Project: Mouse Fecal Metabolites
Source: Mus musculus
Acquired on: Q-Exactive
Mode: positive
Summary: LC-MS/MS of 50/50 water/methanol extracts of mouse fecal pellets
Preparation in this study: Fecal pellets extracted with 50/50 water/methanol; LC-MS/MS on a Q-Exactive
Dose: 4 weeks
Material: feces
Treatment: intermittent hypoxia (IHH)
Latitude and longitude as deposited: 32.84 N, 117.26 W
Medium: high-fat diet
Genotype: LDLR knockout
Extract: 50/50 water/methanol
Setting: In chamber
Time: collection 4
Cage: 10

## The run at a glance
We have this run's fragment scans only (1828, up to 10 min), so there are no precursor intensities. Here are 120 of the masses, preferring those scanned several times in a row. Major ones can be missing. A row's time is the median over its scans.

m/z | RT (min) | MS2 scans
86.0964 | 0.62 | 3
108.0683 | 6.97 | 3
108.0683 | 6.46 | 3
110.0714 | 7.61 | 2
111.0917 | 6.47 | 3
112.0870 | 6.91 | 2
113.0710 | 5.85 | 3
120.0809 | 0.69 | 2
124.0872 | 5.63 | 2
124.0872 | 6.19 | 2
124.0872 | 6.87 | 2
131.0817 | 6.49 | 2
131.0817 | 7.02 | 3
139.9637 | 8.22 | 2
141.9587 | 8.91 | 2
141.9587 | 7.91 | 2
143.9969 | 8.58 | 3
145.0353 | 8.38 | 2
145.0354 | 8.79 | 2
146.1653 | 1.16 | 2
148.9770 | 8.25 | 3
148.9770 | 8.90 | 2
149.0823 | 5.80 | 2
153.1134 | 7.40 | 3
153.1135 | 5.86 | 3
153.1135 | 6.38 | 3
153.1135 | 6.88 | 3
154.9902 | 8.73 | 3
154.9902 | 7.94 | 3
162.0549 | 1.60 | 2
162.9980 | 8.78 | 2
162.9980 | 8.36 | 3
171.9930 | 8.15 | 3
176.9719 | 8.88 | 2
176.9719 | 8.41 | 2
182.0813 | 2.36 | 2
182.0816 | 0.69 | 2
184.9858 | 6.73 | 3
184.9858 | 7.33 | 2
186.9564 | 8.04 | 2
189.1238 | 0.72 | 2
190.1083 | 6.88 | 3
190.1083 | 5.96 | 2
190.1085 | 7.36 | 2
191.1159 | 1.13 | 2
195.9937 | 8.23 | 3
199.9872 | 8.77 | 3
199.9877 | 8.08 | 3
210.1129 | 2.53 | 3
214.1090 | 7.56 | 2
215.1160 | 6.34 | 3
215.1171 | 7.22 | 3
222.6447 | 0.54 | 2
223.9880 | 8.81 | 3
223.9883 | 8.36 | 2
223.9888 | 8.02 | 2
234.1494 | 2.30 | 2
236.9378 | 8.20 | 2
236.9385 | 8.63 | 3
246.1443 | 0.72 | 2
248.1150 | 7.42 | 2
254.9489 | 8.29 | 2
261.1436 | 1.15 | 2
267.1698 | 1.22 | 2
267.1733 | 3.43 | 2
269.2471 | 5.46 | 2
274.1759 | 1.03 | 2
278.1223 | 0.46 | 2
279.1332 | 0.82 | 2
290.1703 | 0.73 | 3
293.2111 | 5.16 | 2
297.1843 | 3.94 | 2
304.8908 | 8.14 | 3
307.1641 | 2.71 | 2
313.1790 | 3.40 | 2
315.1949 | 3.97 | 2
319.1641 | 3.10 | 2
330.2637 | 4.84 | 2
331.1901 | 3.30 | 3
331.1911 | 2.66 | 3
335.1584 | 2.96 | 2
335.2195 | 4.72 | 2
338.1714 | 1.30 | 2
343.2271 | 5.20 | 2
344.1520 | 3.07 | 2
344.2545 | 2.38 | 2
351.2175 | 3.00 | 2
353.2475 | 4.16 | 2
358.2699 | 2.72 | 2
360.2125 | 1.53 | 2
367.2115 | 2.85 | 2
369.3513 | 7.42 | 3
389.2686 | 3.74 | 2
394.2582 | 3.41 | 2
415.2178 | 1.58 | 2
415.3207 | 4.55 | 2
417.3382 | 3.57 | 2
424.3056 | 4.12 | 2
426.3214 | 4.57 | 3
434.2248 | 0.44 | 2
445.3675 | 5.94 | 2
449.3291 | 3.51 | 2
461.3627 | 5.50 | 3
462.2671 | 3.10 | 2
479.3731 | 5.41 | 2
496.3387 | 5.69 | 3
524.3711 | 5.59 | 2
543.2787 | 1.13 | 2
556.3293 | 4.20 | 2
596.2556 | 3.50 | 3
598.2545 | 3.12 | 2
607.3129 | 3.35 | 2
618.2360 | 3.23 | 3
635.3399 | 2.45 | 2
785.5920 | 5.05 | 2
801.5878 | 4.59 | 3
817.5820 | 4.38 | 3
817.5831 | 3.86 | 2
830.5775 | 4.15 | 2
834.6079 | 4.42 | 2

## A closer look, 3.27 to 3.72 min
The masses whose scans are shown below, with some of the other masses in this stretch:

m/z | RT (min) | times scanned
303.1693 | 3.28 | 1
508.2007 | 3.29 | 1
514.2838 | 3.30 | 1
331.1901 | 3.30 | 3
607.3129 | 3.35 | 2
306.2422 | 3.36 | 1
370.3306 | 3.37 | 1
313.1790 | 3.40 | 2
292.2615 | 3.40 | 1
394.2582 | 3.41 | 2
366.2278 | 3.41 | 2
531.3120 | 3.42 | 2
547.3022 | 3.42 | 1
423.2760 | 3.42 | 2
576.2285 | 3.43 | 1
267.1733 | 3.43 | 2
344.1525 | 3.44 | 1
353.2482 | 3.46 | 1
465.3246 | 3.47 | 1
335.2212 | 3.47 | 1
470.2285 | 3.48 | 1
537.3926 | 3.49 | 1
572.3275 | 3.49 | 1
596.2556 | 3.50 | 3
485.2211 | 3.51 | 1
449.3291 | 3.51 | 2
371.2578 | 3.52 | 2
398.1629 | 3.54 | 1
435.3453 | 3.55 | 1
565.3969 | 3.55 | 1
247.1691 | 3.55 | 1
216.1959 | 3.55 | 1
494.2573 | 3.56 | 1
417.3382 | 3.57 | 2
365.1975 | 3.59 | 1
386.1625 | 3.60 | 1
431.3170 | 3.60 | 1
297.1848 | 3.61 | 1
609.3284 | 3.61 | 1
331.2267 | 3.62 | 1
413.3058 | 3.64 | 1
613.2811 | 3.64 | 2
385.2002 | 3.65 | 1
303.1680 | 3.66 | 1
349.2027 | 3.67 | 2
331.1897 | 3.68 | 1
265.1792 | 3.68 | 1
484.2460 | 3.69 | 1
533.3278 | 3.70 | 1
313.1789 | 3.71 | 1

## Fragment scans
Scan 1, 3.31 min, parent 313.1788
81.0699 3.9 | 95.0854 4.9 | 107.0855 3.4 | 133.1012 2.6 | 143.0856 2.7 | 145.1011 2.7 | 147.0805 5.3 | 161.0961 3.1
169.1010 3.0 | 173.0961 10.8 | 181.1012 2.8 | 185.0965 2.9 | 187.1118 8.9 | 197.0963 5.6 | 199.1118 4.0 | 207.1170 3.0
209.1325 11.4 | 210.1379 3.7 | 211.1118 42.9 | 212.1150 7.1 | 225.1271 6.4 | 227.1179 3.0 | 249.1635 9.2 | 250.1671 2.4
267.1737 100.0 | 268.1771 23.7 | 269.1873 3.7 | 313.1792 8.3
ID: The ion is C20H25O3+. Confidence 1.00.
Annotated peaks:
  m/z 95.0854 C7H11+
  m/z 147.0805 C10H11O+
  m/z 173.0961 C12H13O+
  m/z 187.1118 C13H15O+
  m/z 197.0963 C14H13O+
  m/z 199.1118 C14H15O+
  m/z 209.1325 C16H17+
  m/z 211.1118 C15H15O+
  m/z 225.1271 C16H17O+ (C4H8O2 lost)
  m/z 249.1635 C19H21+ (CH2O2 + H2O lost)
  m/z 267.1737 C19H23O+ (CH2O2 lost)
  m/z 313.1792 precursor

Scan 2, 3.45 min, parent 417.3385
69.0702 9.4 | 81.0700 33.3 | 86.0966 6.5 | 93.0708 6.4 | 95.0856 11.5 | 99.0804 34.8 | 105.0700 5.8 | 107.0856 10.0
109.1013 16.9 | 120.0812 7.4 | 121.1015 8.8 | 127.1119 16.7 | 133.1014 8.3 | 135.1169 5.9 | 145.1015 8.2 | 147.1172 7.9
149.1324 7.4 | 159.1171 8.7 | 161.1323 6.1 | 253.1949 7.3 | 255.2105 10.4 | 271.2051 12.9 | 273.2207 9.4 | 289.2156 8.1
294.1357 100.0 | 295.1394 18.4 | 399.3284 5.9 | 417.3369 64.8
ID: The ion is C27H45O3+. Confidence 0.92. Class: Steroids and steroid derivatives.
Annotated peaks:
  m/z 69.0702 C5H9+
  m/z 81.0700 C6H9+
  m/z 93.0708 C7H9+
  m/z 95.0856 C7H11+
  m/z 99.0804 C6H11O+
  m/z 105.0700 C8H9+
  m/z 107.0856 C8H11+
  m/z 109.1013 C8H13+
  m/z 121.1015 C9H13+
  m/z 127.1119 C8H15O+
  m/z 133.1014 C10H13+
  m/z 135.1169 C10H15+
  m/z 145.1015 C11H13+
  m/z 147.1172 C11H15+
  m/z 149.1324 C11H17+
  m/z 159.1171 C12H15+
  m/z 161.1323 C12H17+
  m/z 255.2105 C19H27+
  m/z 271.2051 C19H27O+
  m/z 273.2207 C19H29O+
  m/z 289.2156 C19H29O2+
  m/z 399.3284 C27H43O2+ (H2O lost)
  m/z 417.3369 precursor

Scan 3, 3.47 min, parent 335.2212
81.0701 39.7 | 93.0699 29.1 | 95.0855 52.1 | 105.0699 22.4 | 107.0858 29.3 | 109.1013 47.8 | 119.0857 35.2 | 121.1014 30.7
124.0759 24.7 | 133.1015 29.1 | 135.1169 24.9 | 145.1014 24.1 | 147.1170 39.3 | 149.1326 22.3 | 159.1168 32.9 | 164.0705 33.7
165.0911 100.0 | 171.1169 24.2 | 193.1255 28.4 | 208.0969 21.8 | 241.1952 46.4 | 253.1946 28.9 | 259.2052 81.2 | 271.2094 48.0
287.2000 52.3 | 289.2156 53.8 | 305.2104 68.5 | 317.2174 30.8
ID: C20H31O4+; most likely C20H30O4 as [M+H]+. No structure assigned. Confidence 0.81.
Annotated peaks:
  m/z 81.0701 C6H9+
  m/z 93.0699 C7H9+
  m/z 95.0855 C7H11+
  m/z 105.0699 C8H9+
  m/z 107.0858 C8H11+
  m/z 109.1013 C8H13+
  m/z 119.0857 C9H11+
  m/z 121.1014 C9H13+
  m/z 133.1015 C10H13+
  m/z 135.1169 C10H15+
  m/z 145.1014 C11H13+
  m/z 147.1170 C11H15+
  m/z 149.1326 C11H17+
  m/z 159.1168 C12H15+
  m/z 165.0911 C10H13O2+
  m/z 171.1169 C13H15+
  m/z 241.1952 C18H25+ (C2H6O4 lost)
  m/z 253.1946 C19H25+
  m/z 259.2052 C18H27O+ (C2H4O3 lost)
  m/z 287.2000 C19H27O2+ (CH4O2 lost)
  m/z 289.2156 C19H29O2+ (CH2O2 lost)
  m/z 305.2104 C19H29O3+ (CH2O lost)

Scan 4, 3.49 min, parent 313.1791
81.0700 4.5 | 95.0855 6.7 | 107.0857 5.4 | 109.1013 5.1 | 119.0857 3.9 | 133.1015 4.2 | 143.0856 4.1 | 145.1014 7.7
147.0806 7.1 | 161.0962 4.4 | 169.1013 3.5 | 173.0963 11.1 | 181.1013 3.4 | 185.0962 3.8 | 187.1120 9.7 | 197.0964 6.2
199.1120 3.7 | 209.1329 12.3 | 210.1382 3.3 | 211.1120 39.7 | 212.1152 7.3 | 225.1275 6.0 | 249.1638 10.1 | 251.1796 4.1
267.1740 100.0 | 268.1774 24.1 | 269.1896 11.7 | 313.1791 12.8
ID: The ion is C20H25O3+. Confidence 1.00.
Annotated peaks:
  m/z 81.0700 C6H9+
  m/z 95.0855 C7H11+
  m/z 107.0857 C8H11+
  m/z 109.1013 C8H13+
  m/z 133.1015 C10H13+
  m/z 143.0856 C11H11+
  m/z 145.1014 C11H13+
  m/z 147.0806 C10H11O+
  m/z 161.0962 C11H13O+
  m/z 173.0963 C12H13O+
  m/z 187.1120 C13H15O+
  m/z 197.0964 C14H13O+
  m/z 209.1329 C16H17+
  m/z 211.1120 C15H15O+
  m/z 225.1275 C16H17O+ (C4H8O2 lost)
  m/z 249.1638 C19H21+ (CH2O2 + H2O lost)
  m/z 251.1796 C19H23+ (CH2O3 lost)
  m/z 267.1740 C19H23O+ (CH2O2 lost)
  m/z 269.1896 C19H25O+ (CO2 lost)
  m/z 313.1791 precursor

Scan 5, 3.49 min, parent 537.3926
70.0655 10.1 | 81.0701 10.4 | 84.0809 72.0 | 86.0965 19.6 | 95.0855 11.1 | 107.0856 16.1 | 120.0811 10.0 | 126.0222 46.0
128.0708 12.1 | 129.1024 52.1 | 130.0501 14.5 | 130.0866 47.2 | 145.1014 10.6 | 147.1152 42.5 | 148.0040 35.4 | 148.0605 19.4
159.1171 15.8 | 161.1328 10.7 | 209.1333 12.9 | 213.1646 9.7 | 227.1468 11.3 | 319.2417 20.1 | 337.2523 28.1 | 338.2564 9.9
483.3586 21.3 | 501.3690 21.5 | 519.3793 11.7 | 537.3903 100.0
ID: C30H53N2O6+; most likely C30H52N2O6 as [M+H]+. No structure assigned. Confidence 0.79. Class: Steroids and steroid derivatives.
Annotated peaks:
  m/z 70.0655 C4H8N+
  m/z 81.0701 C6H9+
  m/z 84.0809 C5H10N+
  m/z 86.0965 C5H12N+
  m/z 95.0855 C7H11+
  m/z 107.0856 C8H11+
  m/z 120.0811 C8H10N+
  m/z 128.0708 C6H10NO2+
  m/z 129.1024 C6H13N2O+
  m/z 130.0501 C5H8NO3+
  m/z 130.0866 C6H12NO2+
  m/z 145.1014 C11H13+
  m/z 148.0605 C5H10NO4+
  m/z 159.1171 C12H15+
  m/z 161.1328 C12H17+
  m/z 209.1333 C16H17+
  m/z 213.1646 C16H21+
  m/z 483.3586 C30H47N2O3+ (3 H2O lost)
  m/z 501.3690 C30H49N2O4+ (2 H2O lost)
  m/z 519.3793 C30H51N2O5+ (H2O lost)
  m/z 537.3903 precursor
Structure candidates for C30H52N2O6 [M+H]+, most likely first:
  Lys-CA, CC(CCC(=O)NC(CCCCN)C(=O)O)C1CCC2C3C(O)CC4CC(O)CCC4(C)C3CC(O)C12C (0.10)
  Lys-bMCA, CC(CCC(=O)NC(CCCCN)C(=O)O)C1CCC2C3C(O)C(O)C4CC(O)CCC4(C)C3CCC12C (in silico) (0.06)
  other (0.84)

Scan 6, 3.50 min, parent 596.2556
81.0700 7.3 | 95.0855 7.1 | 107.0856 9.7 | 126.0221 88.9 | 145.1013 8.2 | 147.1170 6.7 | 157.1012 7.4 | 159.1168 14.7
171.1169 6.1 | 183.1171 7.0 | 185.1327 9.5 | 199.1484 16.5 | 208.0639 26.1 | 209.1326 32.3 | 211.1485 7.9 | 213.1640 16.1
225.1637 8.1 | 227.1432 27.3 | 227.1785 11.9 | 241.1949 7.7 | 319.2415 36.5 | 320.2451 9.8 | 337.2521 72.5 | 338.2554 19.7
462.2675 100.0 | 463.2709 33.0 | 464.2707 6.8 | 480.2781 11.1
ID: Tentatively 3-Sulfocholyltaurine, CC(CCC(=O)NCCS(=O)(=O)O)C1CCC2C3C(O)CC4CC(OS(=O)(=O)O)CCC4(C)C3CC(O)C12C or a related isomer (C26H45NO10S2, [M+H]+). Confidence 0.52. Class: Steroids and steroid derivatives.
Annotated peaks:
  m/z 81.0700 C6H9+
  m/z 95.0855 C7H11+
  m/z 107.0856 C8H11+
  m/z 126.0221 C2H8NO3S+
  m/z 145.1013 C11H13+
  m/z 147.1170 C11H15+
  m/z 157.1012 C12H13+
  m/z 159.1168 C12H15+
  m/z 171.1169 C13H15+
  m/z 183.1171 C14H15+
  m/z 185.1327 C14H17+
  m/z 199.1484 C15H19+
  m/z 208.0639 C7H14NO4S+
  m/z 209.1326 C16H17+
  m/z 211.1485 C16H19+
  m/z 213.1640 C16H21+
  m/z 225.1637 C17H21+
  m/z 227.1432 C16H19O+
  m/z 227.1785 C17H23+
  m/z 241.1949 C18H25+
  m/z 319.2415 C24H31+
  m/z 337.2521 C24H33O+
Structure candidates for C26H45NO10S2 [M+H]+, most likely first:
  3-Sulfocholyltaurine, CC(CCC(=O)NCCS(=O)(=O)O)C1CCC2C3C(O)CC4CC(OS(=O)(=O)O)CCC4(C)C3CC(O)C12C (0.40)
  CC(CCC(=O)NCCS(=O)(=O)O)C1CCC2C3C(OS(=O)(=O)O)CC4CC(O)CCC4(C)C3CC(O)C12C (0.13)
  CC(CCC(=O)NCCS(=O)(=O)O)C1CCC2C3C(OS(=O)(=O)O)C(O)C4CC(O)CCC4(C)C3CCC12C (0.06)
  other (0.41)

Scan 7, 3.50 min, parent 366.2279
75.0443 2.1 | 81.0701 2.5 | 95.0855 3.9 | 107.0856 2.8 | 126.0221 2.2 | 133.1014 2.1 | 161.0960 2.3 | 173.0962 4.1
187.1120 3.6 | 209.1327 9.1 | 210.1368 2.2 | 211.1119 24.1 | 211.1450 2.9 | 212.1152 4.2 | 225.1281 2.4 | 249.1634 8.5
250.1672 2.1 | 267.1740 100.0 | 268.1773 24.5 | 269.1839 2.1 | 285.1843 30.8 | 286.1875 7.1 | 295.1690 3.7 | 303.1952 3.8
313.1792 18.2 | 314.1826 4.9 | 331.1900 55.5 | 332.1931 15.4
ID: C20H32NO5+; most likely C20H28O5 as [M+NH4]+. No structure assigned. Confidence 0.95. Class: Prenol lipids.
Annotated peaks:
  m/z 173.0962 C12H13O+
  m/z 249.1634 C19H21+
  m/z 267.1740 C19H23O+
  m/z 285.1843 C19H25O2+
  m/z 313.1792 C20H25O3+ (2 H2O + NH3 lost)
  m/z 331.1900 C20H27O4+ (H2O + NH3 lost)

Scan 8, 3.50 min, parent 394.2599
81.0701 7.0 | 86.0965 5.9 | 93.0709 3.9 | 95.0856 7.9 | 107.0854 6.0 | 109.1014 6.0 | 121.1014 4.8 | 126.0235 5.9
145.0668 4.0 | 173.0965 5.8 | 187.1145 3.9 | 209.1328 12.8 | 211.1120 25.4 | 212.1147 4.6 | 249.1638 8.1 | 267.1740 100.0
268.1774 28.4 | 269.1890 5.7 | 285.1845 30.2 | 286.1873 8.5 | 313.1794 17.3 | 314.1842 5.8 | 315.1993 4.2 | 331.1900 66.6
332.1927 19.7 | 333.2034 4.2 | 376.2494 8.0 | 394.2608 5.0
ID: The ion is C22H36NO5+. Confidence 0.99. Class: Prenol lipids.
Annotated peaks:
  m/z 81.0701 C6H9+
  m/z 95.0856 C7H11+
  m/z 107.0854 C8H11+
  m/z 109.1014 C8H13+
  m/z 121.1014 C9H13+
  m/z 173.0965 C12H13O+
  m/z 209.1328 C16H17+
  m/z 211.1120 C15H15O+
  m/z 249.1638 C19H21+
  m/z 267.1740 C19H23O+
  m/z 269.1890 C19H25O+
  m/z 285.1845 C19H25O2+
  m/z 313.1794 C20H25O3+
  m/z 331.1900 C20H27O4+
  m/z 376.2494 C22H34NO4+ (H2O lost)
  m/z 394.2608 precursor

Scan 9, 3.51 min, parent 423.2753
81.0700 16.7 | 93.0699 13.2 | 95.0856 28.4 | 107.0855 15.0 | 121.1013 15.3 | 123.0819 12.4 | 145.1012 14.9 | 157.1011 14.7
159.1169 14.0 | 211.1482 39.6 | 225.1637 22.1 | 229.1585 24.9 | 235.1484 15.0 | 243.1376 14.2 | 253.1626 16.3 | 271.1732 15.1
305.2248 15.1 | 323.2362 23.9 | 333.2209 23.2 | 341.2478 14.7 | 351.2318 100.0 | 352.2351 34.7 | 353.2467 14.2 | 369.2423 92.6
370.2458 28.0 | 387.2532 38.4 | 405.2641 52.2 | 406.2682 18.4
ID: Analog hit: 3-alpha-7-beta-12-keto | CC(CCC(=O)O)C1CCC2C3C(O)CC4CC(O)CCC4(C)C3CC(=O)C12C | [M+H]+ | delta +15.9949 | +O. So [M+H]+ of C24H38O6. The link is tentative.
Annotated peaks:
  m/z 81.0700 C6H9+
  m/z 93.0699 C7H9+
  m/z 95.0856 C7H11+
  m/z 107.0855 C8H11+
  m/z 121.1013 C9H13+
  m/z 145.1012 C11H13+
  m/z 157.1011 C12H13+
  m/z 159.1169 C12H15+
  m/z 211.1482 C16H19+
  m/z 225.1637 C17H21+
  m/z 229.1585 C16H21O+
  m/z 323.2362 C23H31O+
  m/z 333.2209 C24H29O+
  m/z 341.2478 C23H33O2+
  m/z 351.2318 C24H31O2+
  m/z 369.2423 C24H33O3+ (3 H2O lost)
  m/z 387.2532 C24H35O4+ (2 H2O lost)
  m/z 405.2641 C24H37O5+ (H2O lost)

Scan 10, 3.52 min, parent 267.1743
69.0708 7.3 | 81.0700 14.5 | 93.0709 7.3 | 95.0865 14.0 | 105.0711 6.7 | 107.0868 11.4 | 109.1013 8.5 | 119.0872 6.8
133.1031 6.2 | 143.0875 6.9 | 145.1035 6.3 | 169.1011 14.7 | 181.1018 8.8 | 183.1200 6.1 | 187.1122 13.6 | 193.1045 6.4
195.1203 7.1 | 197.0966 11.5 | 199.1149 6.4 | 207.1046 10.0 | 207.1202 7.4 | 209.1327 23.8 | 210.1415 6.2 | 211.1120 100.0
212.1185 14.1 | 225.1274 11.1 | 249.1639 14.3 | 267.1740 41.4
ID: The ion is C19H23O+. Confidence 0.99.
Annotated peaks:
  m/z 69.0708 C5H9+
  m/z 81.0700 C6H9+
  m/z 93.0709 C7H9+
  m/z 95.0865 C7H11+
  m/z 105.0711 C8H9+
  m/z 109.1013 C8H13+
  m/z 169.1011 C13H13+ (C6H10O lost)
  m/z 181.1018 C14H13+ (C5H10O lost)
  m/z 187.1122 C13H15O+ (C6H8 lost)
  m/z 197.0966 C14H13O+ (C5H10 lost)
  m/z 209.1327 C16H17+ (C3H6O lost)
  m/z 211.1120 C15H15O+ (C4H8 lost)
  m/z 212.1185 C15H16O+•
  m/z 225.1274 C16H17O+ (C3H6 lost)
  m/z 249.1639 C19H21+ (H2O lost)
  m/z 267.1740 precursor

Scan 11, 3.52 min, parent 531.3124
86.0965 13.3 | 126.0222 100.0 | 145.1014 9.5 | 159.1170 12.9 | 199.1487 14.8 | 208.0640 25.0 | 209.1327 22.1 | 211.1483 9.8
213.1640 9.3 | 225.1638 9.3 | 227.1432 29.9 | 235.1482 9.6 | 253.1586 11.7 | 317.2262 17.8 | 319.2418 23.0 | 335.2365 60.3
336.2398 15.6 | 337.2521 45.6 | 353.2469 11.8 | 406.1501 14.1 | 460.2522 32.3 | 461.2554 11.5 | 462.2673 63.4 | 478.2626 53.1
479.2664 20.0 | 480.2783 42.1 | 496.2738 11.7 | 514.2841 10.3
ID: Tentative composition C26H47N2O7S+. Confidence 0.67.
Annotated peaks:
  m/z 86.0965 C5H12N+
  m/z 126.0222 C2H8NO3S+
  m/z 145.1014 C11H13+
  m/z 159.1170 C12H15+
  m/z 199.1487 C15H19+
  m/z 208.0640 C7H14NO4S+
  m/z 211.1483 C16H19+
  m/z 213.1640 C16H21+
  m/z 225.1638 C17H21+
  m/z 227.1432 C16H19O+
  m/z 460.2522 C26H38NO4S+
  m/z 478.2626 C26H40NO5S+ (2 H2O + NH3 lost)
  m/z 496.2738 C26H42NO6S+ (H2O + NH3 lost)
  m/z 514.2841 C26H44NO7S+ (NH3 lost)
Structure candidates for C26H43NO7S [M+NH4]+, most likely first:
  CC(CCC(=O)NCCS(=O)(=O)O)C1CCC2C3C(=O)C(O)C4CC(O)CCC4(C)C3CCC12C (in silico) (0.14)
  other (0.86)

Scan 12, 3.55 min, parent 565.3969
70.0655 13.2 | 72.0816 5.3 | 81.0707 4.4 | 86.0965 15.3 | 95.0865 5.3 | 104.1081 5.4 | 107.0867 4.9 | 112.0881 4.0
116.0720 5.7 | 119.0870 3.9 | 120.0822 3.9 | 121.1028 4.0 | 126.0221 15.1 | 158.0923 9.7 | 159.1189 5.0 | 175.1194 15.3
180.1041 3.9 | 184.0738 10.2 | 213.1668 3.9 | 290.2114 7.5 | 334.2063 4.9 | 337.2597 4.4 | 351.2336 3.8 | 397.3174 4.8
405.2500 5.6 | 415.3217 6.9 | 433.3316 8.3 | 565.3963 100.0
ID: Small ions: 104.1081 C5H14NO+, 95.0865 C7H11+, 86.0965 C5H12N+, 81.0707 C6H9+, 72.0816 C4H10N+, 70.0655 C4H8N+. Possible markers: 104.1081 (choline), 70.0655 (proline immonium).

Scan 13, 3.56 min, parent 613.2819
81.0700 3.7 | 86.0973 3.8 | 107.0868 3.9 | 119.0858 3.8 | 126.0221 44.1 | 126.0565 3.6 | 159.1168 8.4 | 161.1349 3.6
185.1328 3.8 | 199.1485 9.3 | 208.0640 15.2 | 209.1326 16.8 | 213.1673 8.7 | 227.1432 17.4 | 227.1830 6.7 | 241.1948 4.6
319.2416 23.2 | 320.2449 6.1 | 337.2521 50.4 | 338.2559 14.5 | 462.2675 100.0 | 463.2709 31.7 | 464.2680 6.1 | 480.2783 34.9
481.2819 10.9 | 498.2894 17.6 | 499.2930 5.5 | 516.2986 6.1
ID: Tentatively 3-Sulfocholyltaurine, CC(CCC(=O)NCCS(=O)(=O)O)C1CCC2C3C(O)CC4CC(OS(=O)(=O)O)CCC4(C)C3CC(O)C12C or a related isomer (C26H45NO10S2, [M+NH4]+). Confidence 0.52. Class: Steroids and steroid derivatives.
Annotated peaks:
  m/z 126.0221 C2H8NO3S+
  m/z 159.1168 C12H15+
  m/z 199.1485 C15H19+
  m/z 208.0640 C7H14NO4S+
  m/z 213.1673 C13H25S+
  m/z 227.1432 C16H19O+
  m/z 227.1830 C14H27S+
  m/z 241.1948 C18H25+
  m/z 464.2680 C22H42NO7S+
  m/z 498.2894 C23H48NO6S2+
  m/z 516.2986 C26H46NO7S+ (H3NO3S lost)
Structure candidates for C26H45NO10S2 [M+NH4]+, most likely first:
  3-Sulfocholyltaurine, CC(CCC(=O)NCCS(=O)(=O)O)C1CCC2C3C(O)CC4CC(OS(=O)(=O)O)CCC4(C)C3CC(O)C12C (0.28)
  CC(CCC(=O)NCCS(=O)(=O)O)C1CCC2C3C(OS(=O)(=O)O)CC4CC(O)CCC4(C)C3CC(O)C12C (0.14)
  CC(CCC(=O)NCCS(=O)(=O)O)C1CCC2C3C(O)CC4CC(O)CCC4(C)C3CC(OS(=O)(=O)O)C12C (in silico) (0.03)
  other (0.55)

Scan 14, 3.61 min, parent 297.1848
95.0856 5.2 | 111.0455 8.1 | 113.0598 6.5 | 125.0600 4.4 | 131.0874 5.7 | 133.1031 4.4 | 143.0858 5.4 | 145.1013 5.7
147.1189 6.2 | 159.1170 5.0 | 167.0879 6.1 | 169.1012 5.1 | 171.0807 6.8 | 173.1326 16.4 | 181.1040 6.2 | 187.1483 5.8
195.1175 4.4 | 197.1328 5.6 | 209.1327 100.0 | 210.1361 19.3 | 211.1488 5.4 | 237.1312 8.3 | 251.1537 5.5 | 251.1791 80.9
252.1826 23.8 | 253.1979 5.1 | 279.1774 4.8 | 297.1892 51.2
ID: Precursor loses CH2O2 to 251.1791. Formula candidates: C20H25O2+, score 0.85. If C20H25O2+: fragment formulas: 251.1791 C19H23+, 211.1488 C16H19+, 209.1327 C16H17+, 197.1328 C15H17+, 195.1175 C15H15+, 187.1483 C14H19+, 173.1326 C13H17+, 171.0807 C12H11O+, 169.1012 C13H13+, 159.1170 C12H15+, 145.1013 C11H13+, 143.0858 C11H11+, 125.0600 C7H9O2+, 113.0598 C6H9O2+, 95.0856 C7H11+.

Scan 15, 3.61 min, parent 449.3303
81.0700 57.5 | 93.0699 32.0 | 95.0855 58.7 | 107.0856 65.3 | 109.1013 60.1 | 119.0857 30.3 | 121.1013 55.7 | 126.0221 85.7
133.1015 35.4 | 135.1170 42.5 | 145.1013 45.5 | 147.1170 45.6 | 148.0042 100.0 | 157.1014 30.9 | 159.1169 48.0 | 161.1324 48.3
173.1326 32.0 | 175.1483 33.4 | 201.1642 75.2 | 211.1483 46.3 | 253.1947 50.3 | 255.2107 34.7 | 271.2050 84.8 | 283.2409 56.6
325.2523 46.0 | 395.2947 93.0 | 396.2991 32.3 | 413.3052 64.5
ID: Small ions: 173.1326 C13H17+, 161.1324 C12H17+, 159.1169 C12H15+, 157.1014 C12H13+, 147.1170 C11H15+, 145.1013 C11H13+, 135.1170 C10H15+, 133.1015 C10H13+, 121.1013 C9H13+, 119.0857 C9H11+, 109.1013 C8H13+, 107.0856 C8H11+, 95.0855 C7H11+, 93.0699 C7H9+, 81.0700 C6H9+.

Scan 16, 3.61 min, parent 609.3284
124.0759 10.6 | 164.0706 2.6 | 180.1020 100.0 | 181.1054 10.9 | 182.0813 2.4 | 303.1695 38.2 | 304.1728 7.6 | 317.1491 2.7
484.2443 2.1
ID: Tentative composition C33H45N4O7+. Confidence 0.87. Class: Tetrapyrroles and derivatives.
Annotated peaks:
  m/z 124.0759 C7H10NO+
  m/z 180.1020 C10H14NO2+
  m/z 303.1695 C17H23N2O3+

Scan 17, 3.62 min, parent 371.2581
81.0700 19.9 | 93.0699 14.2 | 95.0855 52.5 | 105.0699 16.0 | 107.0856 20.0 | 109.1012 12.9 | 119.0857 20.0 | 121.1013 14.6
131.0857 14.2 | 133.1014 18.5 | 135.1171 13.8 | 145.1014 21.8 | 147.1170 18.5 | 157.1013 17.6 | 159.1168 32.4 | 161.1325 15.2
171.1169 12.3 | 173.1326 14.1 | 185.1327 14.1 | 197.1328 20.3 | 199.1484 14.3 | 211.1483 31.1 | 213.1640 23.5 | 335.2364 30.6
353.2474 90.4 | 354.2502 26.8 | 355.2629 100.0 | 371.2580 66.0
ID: The ion is C24H35O3+. Confidence 1.00. Class: Steroids and steroid derivatives.
Annotated peaks:
  m/z 81.0700 C6H9+
  m/z 93.0699 C7H9+
  m/z 95.0855 C7H11+
  m/z 105.0699 C8H9+
  m/z 107.0856 C8H11+
  m/z 109.1012 C8H13+
  m/z 119.0857 C9H11+
  m/z 121.1013 C9H13+
  m/z 131.0857 C10H11+
  m/z 133.1014 C10H13+
  m/z 135.1171 C10H15+
  m/z 145.1014 C11H13+
  m/z 147.1170 C11H15+
  m/z 157.1013 C12H13+
  m/z 159.1168 C12H15+
  m/z 161.1325 C12H17+
  m/z 171.1169 C13H15+
  m/z 173.1326 C13H17+
  m/z 185.1327 C14H17+
  m/z 197.1328 C15H17+
  m/z 199.1484 C15H19+
  m/z 211.1483 C16H19+
  m/z 213.1640 C16H21+
  m/z 335.2364 C24H31O+ (2 H2O lost)
  m/z 353.2474 C24H33O2+ (H2O lost)
  m/z 371.2580 precursor

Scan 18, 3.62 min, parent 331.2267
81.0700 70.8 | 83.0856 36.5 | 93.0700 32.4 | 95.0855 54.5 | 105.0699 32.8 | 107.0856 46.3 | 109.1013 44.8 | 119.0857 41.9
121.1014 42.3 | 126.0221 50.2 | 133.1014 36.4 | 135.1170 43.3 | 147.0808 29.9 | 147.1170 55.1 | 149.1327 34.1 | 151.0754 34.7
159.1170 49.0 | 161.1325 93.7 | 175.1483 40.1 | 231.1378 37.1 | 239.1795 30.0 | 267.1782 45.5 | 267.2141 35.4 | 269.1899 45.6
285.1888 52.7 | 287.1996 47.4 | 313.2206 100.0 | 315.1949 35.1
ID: Small ions: 161.1325 C12H17+, 159.1170 C12H15+, 149.1327 C11H17+, 147.1170 C11H15+, 135.1170 C10H15+, 133.1014 C10H13+, 121.1014 C9H13+, 119.0857 C9H11+, 109.1013 C8H13+, 107.0856 C8H11+, 105.0699 C8H9+, 95.0855 C7H11+, 93.0700 C7H9+, 83.0856 C6H11+, 81.0700 C6H9+.

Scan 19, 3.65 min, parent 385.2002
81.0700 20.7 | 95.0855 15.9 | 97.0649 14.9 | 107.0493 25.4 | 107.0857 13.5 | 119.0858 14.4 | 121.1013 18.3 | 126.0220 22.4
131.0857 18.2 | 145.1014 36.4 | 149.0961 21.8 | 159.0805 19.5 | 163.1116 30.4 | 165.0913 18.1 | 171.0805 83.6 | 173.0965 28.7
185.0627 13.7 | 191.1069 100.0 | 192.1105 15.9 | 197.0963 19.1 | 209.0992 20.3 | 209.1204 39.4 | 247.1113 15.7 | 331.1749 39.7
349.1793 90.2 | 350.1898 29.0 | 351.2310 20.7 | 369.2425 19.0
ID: Tentative composition C23H29O5+. Confidence 0.90.
Annotated peaks:
  m/z 81.0700 C6H9+
  m/z 95.0855 C7H11+
  m/z 97.0649 C6H9O+
  m/z 107.0493 C7H7O+
  m/z 107.0857 C8H11+
  m/z 119.0858 C9H11+
  m/z 121.1013 C9H13+
  m/z 131.0857 C10H11+
  m/z 145.1014 C11H13+
  m/z 149.0961 C10H13O+
  m/z 159.0805 C11H11O+
  m/z 163.1116 C11H15O+
  m/z 165.0913 C10H13O2+
  m/z 171.0805 C12H11O+
  m/z 173.0965 C12H13O+
  m/z 191.1069 C12H15O2+
  m/z 197.0963 C14H13O+
  m/z 349.1793 C23H25O3+ (2 H2O lost)
  m/z 350.1898 C23H26O3+•

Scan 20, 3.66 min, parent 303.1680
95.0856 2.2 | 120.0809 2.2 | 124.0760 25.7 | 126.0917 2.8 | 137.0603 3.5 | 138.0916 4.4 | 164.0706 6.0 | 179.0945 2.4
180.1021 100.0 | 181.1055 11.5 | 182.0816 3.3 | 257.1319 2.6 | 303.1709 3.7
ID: Tentative composition C17H23N2O3+. Confidence 0.53.
Annotated peaks:
  m/z 124.0760 C7H10NO+
  m/z 138.0916 C8H12NO+
  m/z 164.0706 C9H10NO2+
  m/z 180.1021 C10H14NO2+
  m/z 303.1709 precursor

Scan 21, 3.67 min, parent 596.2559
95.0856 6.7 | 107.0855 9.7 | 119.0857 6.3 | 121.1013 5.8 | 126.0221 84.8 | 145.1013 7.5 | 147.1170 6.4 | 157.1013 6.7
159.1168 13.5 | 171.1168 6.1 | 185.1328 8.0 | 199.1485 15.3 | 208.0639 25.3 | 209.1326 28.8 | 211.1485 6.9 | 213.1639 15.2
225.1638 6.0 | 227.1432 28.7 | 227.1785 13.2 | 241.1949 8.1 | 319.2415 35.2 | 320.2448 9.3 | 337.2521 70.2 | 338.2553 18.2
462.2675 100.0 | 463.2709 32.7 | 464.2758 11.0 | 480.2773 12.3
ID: Tentatively 3-Sulfocholyltaurine, CC(CCC(=O)NCCS(=O)(=O)O)C1CCC2C3C(O)CC4CC(OS(=O)(=O)O)CCC4(C)C3CC(O)C12C or a related isomer (C26H45NO10S2, [M+H]+). Confidence 0.52. Class: Steroids and steroid derivatives.
Annotated peaks:
  m/z 95.0856 C7H11+
  m/z 107.0855 C8H11+
  m/z 119.0857 C9H11+
  m/z 121.1013 C9H13+
  m/z 126.0221 C2H8NO3S+
  m/z 145.1013 C11H13+
  m/z 147.1170 C11H15+
  m/z 157.1013 C12H13+
  m/z 159.1168 C12H15+
  m/z 171.1168 C13H15+
  m/z 185.1328 C14H17+
  m/z 199.1485 C15H19+
  m/z 208.0639 C7H14NO4S+
  m/z 209.1326 C16H17+
  m/z 211.1485 C16H19+
  m/z 213.1639 C16H21+
  m/z 225.1638 C17H21+
  m/z 227.1432 C16H19O+
  m/z 227.1785 C17H23+
  m/z 241.1949 C18H25+
  m/z 319.2415 C24H31+
  m/z 337.2521 C24H33O+
  m/z 480.2773 C22H42NO10+
Structure candidates for C26H45NO10S2 [M+H]+, most likely first:
  3-Sulfocholyltaurine, CC(CCC(=O)NCCS(=O)(=O)O)C1CCC2C3C(O)CC4CC(OS(=O)(=O)O)CCC4(C)C3CC(O)C12C (0.40)
  CC(CCC(=O)NCCS(=O)(=O)O)C1CCC2C3C(OS(=O)(=O)O)CC4CC(O)CCC4(C)C3CC(O)C12C (0.13)
  CC(CCC(=O)NCCS(=O)(=O)O)C1CCC2C3C(OS(=O)(=O)O)C(O)C4CC(O)CCC4(C)C3CCC12C (0.06)
  other (0.41)

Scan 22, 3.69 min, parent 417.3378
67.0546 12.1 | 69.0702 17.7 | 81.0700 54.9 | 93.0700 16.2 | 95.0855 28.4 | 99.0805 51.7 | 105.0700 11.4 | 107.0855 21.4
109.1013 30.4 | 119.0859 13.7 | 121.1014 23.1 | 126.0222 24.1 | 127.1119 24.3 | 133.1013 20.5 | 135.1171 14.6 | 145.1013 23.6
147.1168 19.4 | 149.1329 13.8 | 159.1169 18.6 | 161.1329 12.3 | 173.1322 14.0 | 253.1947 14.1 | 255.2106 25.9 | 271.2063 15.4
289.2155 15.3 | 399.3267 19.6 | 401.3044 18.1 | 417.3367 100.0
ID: Precursor loses H2O to 399.3267. Small ions: 173.1322 C13H17+, 161.1329 C12H17+, 159.1169 C12H15+, 149.1329 C11H17+, 147.1168 C11H15+, 145.1013 C11H13+, 135.1171 C10H15+, 133.1013 C10H13+, 121.1014 C9H13+, 119.0859 C9H11+, 109.1013 C8H13+, 107.0855 C8H11+, 105.0700 C8H9+, 95.0855 C7H11+, 93.0700 C7H9+, 81.0700 C6H9+, 69.0702 C5H9+, 67.0546 C5H7+.

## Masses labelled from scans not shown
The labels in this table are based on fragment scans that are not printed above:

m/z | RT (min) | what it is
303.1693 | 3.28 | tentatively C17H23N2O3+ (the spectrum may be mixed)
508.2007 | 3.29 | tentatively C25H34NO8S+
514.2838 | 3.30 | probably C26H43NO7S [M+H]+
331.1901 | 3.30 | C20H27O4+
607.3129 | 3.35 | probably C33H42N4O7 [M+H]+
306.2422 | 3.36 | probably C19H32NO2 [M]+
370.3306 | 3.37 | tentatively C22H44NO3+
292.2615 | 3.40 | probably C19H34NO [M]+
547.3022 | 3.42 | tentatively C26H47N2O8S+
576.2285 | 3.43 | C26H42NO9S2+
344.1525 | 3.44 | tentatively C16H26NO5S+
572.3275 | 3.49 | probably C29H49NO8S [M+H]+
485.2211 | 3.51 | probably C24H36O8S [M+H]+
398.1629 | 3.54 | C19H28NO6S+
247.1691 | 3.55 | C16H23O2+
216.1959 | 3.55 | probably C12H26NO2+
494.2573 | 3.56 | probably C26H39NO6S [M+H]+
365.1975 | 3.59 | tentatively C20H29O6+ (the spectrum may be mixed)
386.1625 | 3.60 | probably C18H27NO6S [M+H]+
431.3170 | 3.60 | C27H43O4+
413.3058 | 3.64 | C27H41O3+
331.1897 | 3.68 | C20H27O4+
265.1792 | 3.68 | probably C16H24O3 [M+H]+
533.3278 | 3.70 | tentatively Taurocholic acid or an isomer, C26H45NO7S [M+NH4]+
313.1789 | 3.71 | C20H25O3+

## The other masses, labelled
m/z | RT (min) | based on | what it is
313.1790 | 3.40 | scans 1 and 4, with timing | probably [M+H-2H2O]+ of the molecule that gives 366.2278 (C20H28O5)
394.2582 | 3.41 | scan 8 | C22H36NO5+
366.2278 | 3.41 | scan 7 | probably C20H28O5 [M+NH4]+
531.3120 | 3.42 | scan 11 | tentatively C26H47N2O7S+
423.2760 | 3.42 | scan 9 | probably C24H38O6 [M+H]+
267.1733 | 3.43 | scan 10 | C19H23O+
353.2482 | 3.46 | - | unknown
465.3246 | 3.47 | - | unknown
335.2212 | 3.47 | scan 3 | probably C20H30O4 [M+H]+
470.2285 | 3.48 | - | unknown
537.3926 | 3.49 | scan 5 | probably C30H52N2O6 [M+H]+
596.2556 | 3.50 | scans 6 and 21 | tentatively 3-Sulfocholyltaurine or an isomer, C26H45NO10S2 [M+H]+
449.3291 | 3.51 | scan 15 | unknown
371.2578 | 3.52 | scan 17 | C24H35O3+
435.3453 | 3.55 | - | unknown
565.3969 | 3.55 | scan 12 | unknown
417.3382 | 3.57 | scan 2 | C27H45O3+
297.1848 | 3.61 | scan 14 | unknown
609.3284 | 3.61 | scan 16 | tentatively C33H45N4O7+
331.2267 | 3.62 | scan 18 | unknown
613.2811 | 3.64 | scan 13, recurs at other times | tentatively 3-Sulfocholyltaurine or an isomer, C26H45NO10S2 [M+NH4]+ (perhaps background, or a peak's tail)
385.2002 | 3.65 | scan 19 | tentatively C23H29O5+
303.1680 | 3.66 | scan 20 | tentatively C17H23N2O3+
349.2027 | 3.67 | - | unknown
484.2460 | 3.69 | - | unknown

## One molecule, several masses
- At 3.41 min, 2 masses probably come from one molecule, C20H28O5: 366.2278 [M+NH4]+ and 313.1790 [M+H-2H2O]+.